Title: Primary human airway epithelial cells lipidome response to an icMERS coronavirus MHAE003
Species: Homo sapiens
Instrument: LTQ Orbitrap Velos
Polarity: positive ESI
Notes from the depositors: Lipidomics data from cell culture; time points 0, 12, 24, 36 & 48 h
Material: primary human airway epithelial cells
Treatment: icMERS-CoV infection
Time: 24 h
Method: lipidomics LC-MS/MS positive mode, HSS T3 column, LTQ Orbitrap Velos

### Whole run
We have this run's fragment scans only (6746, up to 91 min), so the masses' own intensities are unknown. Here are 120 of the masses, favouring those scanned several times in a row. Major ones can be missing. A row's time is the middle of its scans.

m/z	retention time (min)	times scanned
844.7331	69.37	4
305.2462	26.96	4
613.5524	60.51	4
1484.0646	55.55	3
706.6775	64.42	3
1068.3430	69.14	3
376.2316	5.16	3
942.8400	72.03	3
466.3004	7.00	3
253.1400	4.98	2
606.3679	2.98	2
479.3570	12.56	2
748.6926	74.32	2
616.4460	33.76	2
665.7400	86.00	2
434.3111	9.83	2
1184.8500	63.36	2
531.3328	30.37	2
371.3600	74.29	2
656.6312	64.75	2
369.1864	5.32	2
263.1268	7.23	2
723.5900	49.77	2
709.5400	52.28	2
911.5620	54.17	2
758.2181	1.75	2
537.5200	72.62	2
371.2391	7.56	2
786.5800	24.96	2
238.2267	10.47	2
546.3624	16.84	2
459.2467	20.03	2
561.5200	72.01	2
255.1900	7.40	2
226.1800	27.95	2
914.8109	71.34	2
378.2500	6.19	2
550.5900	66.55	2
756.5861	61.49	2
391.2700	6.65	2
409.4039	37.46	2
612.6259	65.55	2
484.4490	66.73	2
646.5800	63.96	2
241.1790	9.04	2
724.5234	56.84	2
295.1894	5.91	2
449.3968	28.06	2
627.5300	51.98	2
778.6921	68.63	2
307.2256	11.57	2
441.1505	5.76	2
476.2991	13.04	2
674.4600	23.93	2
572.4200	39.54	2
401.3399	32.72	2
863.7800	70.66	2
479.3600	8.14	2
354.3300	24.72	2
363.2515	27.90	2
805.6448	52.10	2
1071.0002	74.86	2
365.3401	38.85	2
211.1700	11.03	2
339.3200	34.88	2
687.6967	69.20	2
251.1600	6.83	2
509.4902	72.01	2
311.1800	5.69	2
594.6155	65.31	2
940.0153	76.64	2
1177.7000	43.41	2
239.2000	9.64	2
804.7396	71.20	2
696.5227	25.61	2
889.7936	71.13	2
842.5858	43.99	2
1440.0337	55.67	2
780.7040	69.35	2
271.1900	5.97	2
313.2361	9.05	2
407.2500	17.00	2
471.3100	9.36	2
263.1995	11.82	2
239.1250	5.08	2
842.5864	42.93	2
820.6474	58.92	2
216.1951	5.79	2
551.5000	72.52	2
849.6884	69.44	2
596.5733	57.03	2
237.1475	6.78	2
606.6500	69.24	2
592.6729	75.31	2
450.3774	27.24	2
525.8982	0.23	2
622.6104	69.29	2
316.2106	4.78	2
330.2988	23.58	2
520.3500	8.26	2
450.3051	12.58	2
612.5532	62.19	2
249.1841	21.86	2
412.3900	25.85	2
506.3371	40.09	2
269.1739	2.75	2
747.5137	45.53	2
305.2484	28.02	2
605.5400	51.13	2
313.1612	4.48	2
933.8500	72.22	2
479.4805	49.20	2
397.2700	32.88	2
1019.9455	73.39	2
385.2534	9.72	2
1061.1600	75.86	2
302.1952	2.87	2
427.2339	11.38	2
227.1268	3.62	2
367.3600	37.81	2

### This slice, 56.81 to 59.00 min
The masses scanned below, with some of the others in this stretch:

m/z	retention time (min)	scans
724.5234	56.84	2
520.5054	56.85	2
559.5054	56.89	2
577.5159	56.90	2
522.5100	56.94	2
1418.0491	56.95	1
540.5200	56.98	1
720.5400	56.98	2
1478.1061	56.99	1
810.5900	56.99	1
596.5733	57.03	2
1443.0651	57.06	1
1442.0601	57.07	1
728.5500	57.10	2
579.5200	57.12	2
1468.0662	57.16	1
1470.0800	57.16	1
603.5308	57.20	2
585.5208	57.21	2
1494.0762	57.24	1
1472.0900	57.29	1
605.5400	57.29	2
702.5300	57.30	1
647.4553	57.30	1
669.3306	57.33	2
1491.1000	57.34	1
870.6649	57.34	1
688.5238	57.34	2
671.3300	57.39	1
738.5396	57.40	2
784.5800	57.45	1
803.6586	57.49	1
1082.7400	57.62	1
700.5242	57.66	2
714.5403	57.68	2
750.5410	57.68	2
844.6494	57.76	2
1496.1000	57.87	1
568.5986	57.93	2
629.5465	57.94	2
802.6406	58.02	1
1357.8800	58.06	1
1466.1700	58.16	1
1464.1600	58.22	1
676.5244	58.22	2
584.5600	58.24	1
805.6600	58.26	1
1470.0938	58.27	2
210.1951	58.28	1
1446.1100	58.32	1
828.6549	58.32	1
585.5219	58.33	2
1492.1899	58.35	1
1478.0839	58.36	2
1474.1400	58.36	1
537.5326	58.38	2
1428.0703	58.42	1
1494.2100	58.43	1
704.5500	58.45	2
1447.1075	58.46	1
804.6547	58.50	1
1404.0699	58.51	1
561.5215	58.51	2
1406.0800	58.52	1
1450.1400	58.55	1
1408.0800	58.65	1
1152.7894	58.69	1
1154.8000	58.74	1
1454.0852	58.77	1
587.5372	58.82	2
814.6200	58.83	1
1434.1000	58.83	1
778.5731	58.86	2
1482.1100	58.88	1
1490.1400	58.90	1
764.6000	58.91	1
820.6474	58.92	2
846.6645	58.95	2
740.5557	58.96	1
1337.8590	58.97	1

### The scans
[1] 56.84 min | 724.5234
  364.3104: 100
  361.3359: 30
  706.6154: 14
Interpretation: Composition C41H75NO7P+; not identified further. This scan alone may not settle the call.

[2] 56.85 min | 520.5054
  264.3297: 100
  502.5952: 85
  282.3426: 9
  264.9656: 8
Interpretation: Likely inorganic or metal-containing ion.

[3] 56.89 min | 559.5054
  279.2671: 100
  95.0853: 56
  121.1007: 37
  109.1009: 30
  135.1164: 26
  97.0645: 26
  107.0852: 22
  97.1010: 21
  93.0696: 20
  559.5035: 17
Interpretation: Ion formula probably C37H67O3+.
Peaks:
  93.0696 C7H9+
  95.0853 C7H11+
  97.0645 C6H9O+
  97.1010 C7H13+
  107.0852 C8H11+
  109.1009 C8H13+
  121.1007 C9H13+
  135.1164 C10H15+
  279.2671 C19H35O+
  559.5035 C37H67O3+ (precursor)

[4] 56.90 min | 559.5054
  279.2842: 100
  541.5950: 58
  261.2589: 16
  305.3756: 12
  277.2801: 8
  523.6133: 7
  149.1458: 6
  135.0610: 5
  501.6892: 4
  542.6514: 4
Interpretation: Composition C37H67O3+; not identified further. This ion alone may not settle the call. Some main peaks are unassigned, so the spectrum may be mixed.

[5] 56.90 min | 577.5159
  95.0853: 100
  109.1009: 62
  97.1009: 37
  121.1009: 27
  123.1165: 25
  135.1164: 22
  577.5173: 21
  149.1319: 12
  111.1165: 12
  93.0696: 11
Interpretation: Composition C37H69O4+; not identified further. Class: Glycerolipids.
Peaks:
  93.0696 C7H9+
  95.0853 C7H11+
  97.1009 C7H13+
  109.1009 C8H13+
  111.1165 C8H15+
  121.1009 C9H13+
  123.1165 C9H15+
  135.1164 C10H15+
  149.1319 C11H17+
  577.5173 C37H69O4+ (precursor)

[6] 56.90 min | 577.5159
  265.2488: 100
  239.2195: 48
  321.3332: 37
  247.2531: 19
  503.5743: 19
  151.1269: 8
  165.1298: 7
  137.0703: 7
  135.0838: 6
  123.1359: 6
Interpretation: Composition C37H69O4+; not identified further. This scan alone may not settle the call.

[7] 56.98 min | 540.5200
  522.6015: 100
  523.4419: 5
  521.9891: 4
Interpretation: Likely inorganic or metal-containing ion.

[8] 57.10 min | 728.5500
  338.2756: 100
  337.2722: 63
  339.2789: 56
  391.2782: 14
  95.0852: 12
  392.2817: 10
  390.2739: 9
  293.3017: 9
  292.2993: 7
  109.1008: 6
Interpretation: Small ions: 109.1008 C8H13+, 95.0852 C7H11+. No confident formula. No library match.

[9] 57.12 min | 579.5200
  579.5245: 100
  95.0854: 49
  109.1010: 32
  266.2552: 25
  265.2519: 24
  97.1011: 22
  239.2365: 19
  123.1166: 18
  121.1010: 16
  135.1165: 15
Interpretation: Small ions: 135.1165 C10H15+, 123.1166 C9H15+, 121.1010 C9H13+, 109.1010 C8H13+, 97.1011 C7H13+, 95.0854 C7H11+. No confident formula. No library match.

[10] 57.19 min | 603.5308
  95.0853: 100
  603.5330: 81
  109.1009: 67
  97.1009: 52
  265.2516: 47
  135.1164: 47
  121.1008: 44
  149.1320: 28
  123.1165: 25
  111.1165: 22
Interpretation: C39H71O4+; most likely C39H72O5 as [M+H-H2O]+. No structure assigned. Class: Glycerolipids.
Peaks:
  95.0853 C7H11+
  97.1009 C7H13+
  109.1009 C8H13+
  111.1165 C8H15+
  121.1008 C9H13+
  123.1165 C9H15+
  135.1164 C10H15+
  149.1320 C11H17+
  265.2516 C18H33O+
  603.5330 C39H71O4+ (precursor)

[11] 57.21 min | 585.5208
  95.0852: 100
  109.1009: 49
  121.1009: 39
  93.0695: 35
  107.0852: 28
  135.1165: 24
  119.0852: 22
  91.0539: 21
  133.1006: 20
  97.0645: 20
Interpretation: Composition C39H69O3+; not identified further. This ion alone may not settle the call.
Peaks:
  91.0539 C7H7+
  93.0695 C7H9+
  95.0852 C7H11+
  97.0645 C6H9O+
  107.0852 C8H11+
  109.1009 C8H13+
  119.0852 C9H11+
  121.1009 C9H13+
  133.1006 C10H13+
  135.1165 C10H15+

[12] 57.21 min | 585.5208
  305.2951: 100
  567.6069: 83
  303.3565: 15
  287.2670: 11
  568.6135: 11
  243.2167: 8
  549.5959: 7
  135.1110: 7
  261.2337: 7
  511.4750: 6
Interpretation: Composition C39H69O3+; not identified further. This ion alone may not settle the call. Some main peaks are unassigned, so the spectrum may be mixed.

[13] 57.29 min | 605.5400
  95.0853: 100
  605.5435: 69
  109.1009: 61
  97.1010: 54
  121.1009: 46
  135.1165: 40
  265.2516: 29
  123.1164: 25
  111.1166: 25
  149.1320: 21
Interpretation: Small ions: 149.1320 C11H17+, 135.1165 C10H15+, 123.1164 C9H15+, 121.1009 C9H13+, 111.1166 C8H15+, 109.1009 C8H13+, 97.1010 C7H13+, 95.0853 C7H11+. Formula candidates: C39H74O2P+ 0.80. The first would be C39H73O2P as [M+H]+. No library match.

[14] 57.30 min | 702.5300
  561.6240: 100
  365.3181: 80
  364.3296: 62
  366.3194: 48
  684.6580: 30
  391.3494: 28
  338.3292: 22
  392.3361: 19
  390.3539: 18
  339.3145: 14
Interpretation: Ion formula probably C39H75NO7P+. The selected precursor is its M+2 isotope peak.

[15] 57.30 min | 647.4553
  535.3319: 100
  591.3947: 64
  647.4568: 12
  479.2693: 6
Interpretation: Likely Irgafos 168, CC(C)(C)c1ccc(OP(Oc2ccc(C(C)(C)C)cc2C(C)(C)C)Oc2ccc(C(C)(C)C)cc2C(C)(C)C)c(C(C)(C)C)c1 (C42H63O3P, [M+H]+). Class: Benzene and substituted derivatives.
Possible structures for C42H63O3P [M+H]+ (probability):
  Irgafos 168, CC(C)(C)c1ccc(OP(Oc2ccc(C(C)(C)C)cc2C(C)(C)C)Oc2ccc(C(C)(C)C)cc2C(C)(C)C)c(C(C)(C)C)c1, p=83%
  none of these, p=17%
Peaks:
  479.2693 C30H40O3P+
  535.3319 C34H48O3P+
  591.3947 C38H56O3P+
  647.4568 C42H64O3P+ (precursor)

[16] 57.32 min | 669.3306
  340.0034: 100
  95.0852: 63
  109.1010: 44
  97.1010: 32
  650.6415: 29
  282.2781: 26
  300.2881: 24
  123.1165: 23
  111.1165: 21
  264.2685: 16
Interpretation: Small ions: 123.1165 C9H15+, 111.1165 C8H15+, 109.1010 C8H13+, 97.1010 C7H13+, 95.0852 C7H11+. No confident formula. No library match.

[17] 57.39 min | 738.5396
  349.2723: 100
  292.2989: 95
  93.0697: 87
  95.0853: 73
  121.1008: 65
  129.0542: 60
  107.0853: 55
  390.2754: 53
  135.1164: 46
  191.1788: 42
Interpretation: C42H77NO7P+; most likely C42H76NO7P as [M+H]+. No structure assigned.
Peaks:
  93.0697 C7H9+
  95.0853 C7H11+
  107.0853 C8H11+
  121.1008 C9H13+
  129.0542 C6H9O3+
  135.1164 C10H15+
  191.1788 C14H23+
  292.2989 C20H38N+
  349.2723 C22H37O3+
  390.2754 C20H41NO4P+

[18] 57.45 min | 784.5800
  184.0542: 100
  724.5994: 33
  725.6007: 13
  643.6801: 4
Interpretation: Ion formula probably C44H83NO8P+. Some main peaks are unassigned, so the spectrum may be mixed.

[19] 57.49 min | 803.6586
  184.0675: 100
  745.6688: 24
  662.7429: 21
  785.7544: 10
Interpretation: Ion formula probably C45H92N2O7P+.

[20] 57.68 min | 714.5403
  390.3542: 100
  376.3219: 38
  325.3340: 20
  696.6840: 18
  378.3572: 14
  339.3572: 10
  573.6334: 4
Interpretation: Composition C40H77NO7P+; not identified further. This scan alone may not settle the call.

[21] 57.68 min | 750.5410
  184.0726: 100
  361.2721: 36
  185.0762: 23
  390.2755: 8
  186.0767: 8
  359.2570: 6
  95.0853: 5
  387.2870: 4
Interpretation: Composition C43H77NO7P+; not identified further.
Peaks:
  95.0853 C7H11+
  184.0726 C5H15NO4P+
  359.2570 C23H35O3+
  361.2721 C23H37O3+
  387.2870 C25H39O3+
  390.2755 C20H41NO4P+

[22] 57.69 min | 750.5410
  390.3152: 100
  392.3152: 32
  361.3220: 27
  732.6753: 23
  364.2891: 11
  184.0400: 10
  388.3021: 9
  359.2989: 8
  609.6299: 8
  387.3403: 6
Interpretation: Ion formula probably C43H77NO7P+.
Peaks:
  390.3152 C28H40N+
  392.3152 C24H42NO3+

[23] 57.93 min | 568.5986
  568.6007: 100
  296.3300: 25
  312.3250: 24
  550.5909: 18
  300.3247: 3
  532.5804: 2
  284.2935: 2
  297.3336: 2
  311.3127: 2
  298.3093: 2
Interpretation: C37H78NO2+; most likely C37H77NO2 as [M+H]+. No structure assigned.
Possible structures for C37H77NO2 [M+H]+ (probability):
  1-[2-hydroxyoctadecyl(methyl)amino]octadecan-2-ol, CCCCCCCCCCCCCCCCC(O)CN(C)CC(O)CCCCCCCCCCCCCCCC, p=41%
  CCCCCCCCCCCCCCCCCC[N+](C)([O-])CC(O)CCCCCCCCCCCCCCCC (in silico), p=6%
  none of these, p=53%
Peaks:
  284.2935 C18H38NO+
  296.3300 C20H42N+
  298.3093 C19H40NO+
  300.3247 C19H42NO+
  312.3250 C20H42NO+
  532.5804 C37H74N+
  550.5909 C37H76NO+
  568.6007 C37H78NO2+ (precursor)

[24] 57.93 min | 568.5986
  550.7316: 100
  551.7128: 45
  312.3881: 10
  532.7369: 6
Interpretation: Composition C37H78NO2+; not identified further. This scan alone may not settle the call.

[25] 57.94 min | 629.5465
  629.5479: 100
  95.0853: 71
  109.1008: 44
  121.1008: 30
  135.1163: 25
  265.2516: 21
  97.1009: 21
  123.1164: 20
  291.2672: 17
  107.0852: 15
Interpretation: Ion formula probably C41H73O4+.
Peaks:
  95.0853 C7H11+
  97.1009 C7H13+
  107.0852 C8H11+
  109.1008 C8H13+
  121.1008 C9H13+
  123.1164 C9H15+
  135.1163 C10H15+
  265.2516 C18H33O+
  291.2672 C20H35O+
  629.5479 C41H73O4+ (precursor)

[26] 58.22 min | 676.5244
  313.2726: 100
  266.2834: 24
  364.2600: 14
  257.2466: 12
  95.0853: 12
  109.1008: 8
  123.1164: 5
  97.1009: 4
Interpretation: C37H75NO7P+; most likely C37H74NO7P as [M+H]+. No structure assigned.
Peaks:
  95.0853 C7H11+
  97.1009 C7H13+
  109.1008 C8H13+
  123.1164 C9H15+
  257.2466 C16H33O2+
  266.2834 C18H36N+
  313.2726 C19H37O3+
  364.2600 C18H39NO4P+

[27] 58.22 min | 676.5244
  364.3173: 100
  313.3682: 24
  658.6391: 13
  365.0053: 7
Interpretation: Composition C37H75NO7P+; not identified further. This scan alone may not settle the call. Some main peaks are unassigned, so the spectrum may be mixed.

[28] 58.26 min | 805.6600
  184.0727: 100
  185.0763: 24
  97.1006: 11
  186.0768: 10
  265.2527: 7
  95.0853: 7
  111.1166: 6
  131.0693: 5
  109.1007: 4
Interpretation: Small ions: 111.1166 C8H15+, 97.1006 C7H13+, 95.0853 C7H11+. No confident formula. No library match.

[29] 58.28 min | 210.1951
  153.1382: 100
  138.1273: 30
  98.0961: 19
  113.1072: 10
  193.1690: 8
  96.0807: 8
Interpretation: C12H24N3+; most likely C12H23N3 as [M+H]+. No structure assigned.
Peaks:
  96.0807 C6H10N+
  98.0961 C6H12N+
  113.1072 C6H13N2+
  138.1273 C9H16N+
  153.1382 C9H17N2+
  193.1690 C12H21N2+

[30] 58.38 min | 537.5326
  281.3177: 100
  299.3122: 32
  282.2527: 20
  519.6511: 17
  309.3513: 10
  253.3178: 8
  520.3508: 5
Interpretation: Composition C34H69N2O2+; not identified further. This scan alone may not settle the call.

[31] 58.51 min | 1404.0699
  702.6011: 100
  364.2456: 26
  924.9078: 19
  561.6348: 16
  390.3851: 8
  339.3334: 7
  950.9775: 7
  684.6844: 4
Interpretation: Composition C78H153N2O14P2+; not identified further. This ion alone may not settle the call. Some main peaks are unassigned, so the spectrum may be mixed.

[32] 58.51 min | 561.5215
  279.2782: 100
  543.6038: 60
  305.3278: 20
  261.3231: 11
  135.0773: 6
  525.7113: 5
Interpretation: Ion formula probably C37H69O3+. This scan alone may not settle the call. Some main peaks are unassigned, so the spectrum may be mixed.

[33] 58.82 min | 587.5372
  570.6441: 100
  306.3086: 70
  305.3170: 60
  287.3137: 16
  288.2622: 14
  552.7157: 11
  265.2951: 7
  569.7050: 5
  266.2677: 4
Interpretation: Ion formula probably C39H71O3+. This scan alone may not settle the call. Some main peaks are unassigned, so the spectrum may be mixed.

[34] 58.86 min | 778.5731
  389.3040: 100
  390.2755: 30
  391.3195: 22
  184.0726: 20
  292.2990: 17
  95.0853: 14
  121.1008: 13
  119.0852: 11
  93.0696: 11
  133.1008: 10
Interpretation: Composition C45H81NO7P+; not identified further.
Peaks:
  93.0696 C7H9+
  95.0853 C7H11+
  119.0852 C9H11+
  121.1008 C9H13+
  133.1008 C10H13+
  184.0726 C5H15NO4P+
  292.2990 C20H38N+
  389.3040 C25H41O3+
  390.2755 C20H41NO4P+
  391.3195 C25H43O3+

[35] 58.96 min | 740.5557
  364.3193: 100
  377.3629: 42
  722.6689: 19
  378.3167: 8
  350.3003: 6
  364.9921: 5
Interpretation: Ion formula probably C42H79NO7P+. This scan alone may not settle the call.
Peaks:
  364.3193 C23H42NO2+

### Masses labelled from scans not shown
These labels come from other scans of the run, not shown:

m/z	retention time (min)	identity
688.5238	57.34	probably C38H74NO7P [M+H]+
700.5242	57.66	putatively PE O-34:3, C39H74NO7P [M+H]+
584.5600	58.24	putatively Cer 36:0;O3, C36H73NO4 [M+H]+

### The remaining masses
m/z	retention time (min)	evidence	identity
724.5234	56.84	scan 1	probably C41H75NO7P+
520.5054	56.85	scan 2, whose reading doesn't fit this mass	unlabelled
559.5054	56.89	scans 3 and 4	tentatively C37H67O3+
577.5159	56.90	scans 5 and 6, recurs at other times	C37H69O4+ (perhaps background, or a peak's tail)
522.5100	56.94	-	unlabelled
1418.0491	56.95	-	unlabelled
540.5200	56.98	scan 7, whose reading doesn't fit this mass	unlabelled
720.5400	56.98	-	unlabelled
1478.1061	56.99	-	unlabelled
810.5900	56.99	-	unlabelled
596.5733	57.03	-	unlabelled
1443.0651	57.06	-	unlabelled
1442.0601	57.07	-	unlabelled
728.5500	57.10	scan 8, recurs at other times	unlabelled (perhaps background, or a peak's tail)
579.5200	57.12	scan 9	unlabelled
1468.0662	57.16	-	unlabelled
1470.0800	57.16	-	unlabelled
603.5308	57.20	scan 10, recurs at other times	probably C39H72O5 [M+H-H2O]+ (perhaps background, or a peak's tail)
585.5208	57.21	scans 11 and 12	probably C39H69O3+
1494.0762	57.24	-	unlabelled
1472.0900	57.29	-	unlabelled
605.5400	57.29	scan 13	unlabelled
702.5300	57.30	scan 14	perhaps an isotope peak of C39H75NO7P+
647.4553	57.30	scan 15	likely Irgafos 168, C42H63O3P [M+H]+, usually a lab contaminant
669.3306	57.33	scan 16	unlabelled
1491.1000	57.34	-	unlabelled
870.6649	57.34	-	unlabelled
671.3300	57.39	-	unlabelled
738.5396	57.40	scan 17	probably C42H76NO7P [M+H]+
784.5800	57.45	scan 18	tentatively C44H83NO8P+ (the spectrum may be mixed)
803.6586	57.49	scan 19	tentatively C45H92N2O7P+
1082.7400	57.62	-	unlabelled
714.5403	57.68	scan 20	probably C40H77NO7P+
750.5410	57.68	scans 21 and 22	C43H77NO7P+
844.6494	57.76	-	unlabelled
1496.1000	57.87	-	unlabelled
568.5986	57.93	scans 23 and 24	probably C37H77NO2 [M+H]+
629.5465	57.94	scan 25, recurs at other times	tentatively C41H73O4+ (perhaps background, or a peak's tail)
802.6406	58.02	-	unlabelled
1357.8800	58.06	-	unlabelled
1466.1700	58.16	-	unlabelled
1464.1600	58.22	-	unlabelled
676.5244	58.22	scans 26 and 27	probably C37H74NO7P [M+H]+
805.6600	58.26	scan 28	unlabelled
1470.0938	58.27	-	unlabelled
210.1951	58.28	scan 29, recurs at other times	probably C12H23N3 [M+H]+ (perhaps background, or a peak's tail)
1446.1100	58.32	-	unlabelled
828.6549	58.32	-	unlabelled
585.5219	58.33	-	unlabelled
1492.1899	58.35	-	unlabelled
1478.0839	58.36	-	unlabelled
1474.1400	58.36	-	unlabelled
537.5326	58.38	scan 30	probably C34H69N2O2+
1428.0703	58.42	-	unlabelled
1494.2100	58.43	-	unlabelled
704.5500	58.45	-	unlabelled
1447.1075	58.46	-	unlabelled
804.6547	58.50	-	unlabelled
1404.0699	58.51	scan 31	probably C78H153N2O14P2+ (the spectrum may be mixed)
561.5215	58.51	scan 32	tentatively C37H69O3+ (the spectrum may be mixed)
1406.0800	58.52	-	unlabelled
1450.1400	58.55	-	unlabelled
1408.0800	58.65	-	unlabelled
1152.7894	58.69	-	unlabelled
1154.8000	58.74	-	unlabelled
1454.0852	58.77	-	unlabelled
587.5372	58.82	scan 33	tentatively C39H71O3+ (the spectrum may be mixed)
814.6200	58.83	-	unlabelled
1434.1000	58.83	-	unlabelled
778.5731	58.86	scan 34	C45H81NO7P+
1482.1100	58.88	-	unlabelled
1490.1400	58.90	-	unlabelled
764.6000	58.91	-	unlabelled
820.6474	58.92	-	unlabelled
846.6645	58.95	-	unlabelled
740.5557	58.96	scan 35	tentatively C42H79NO7P+
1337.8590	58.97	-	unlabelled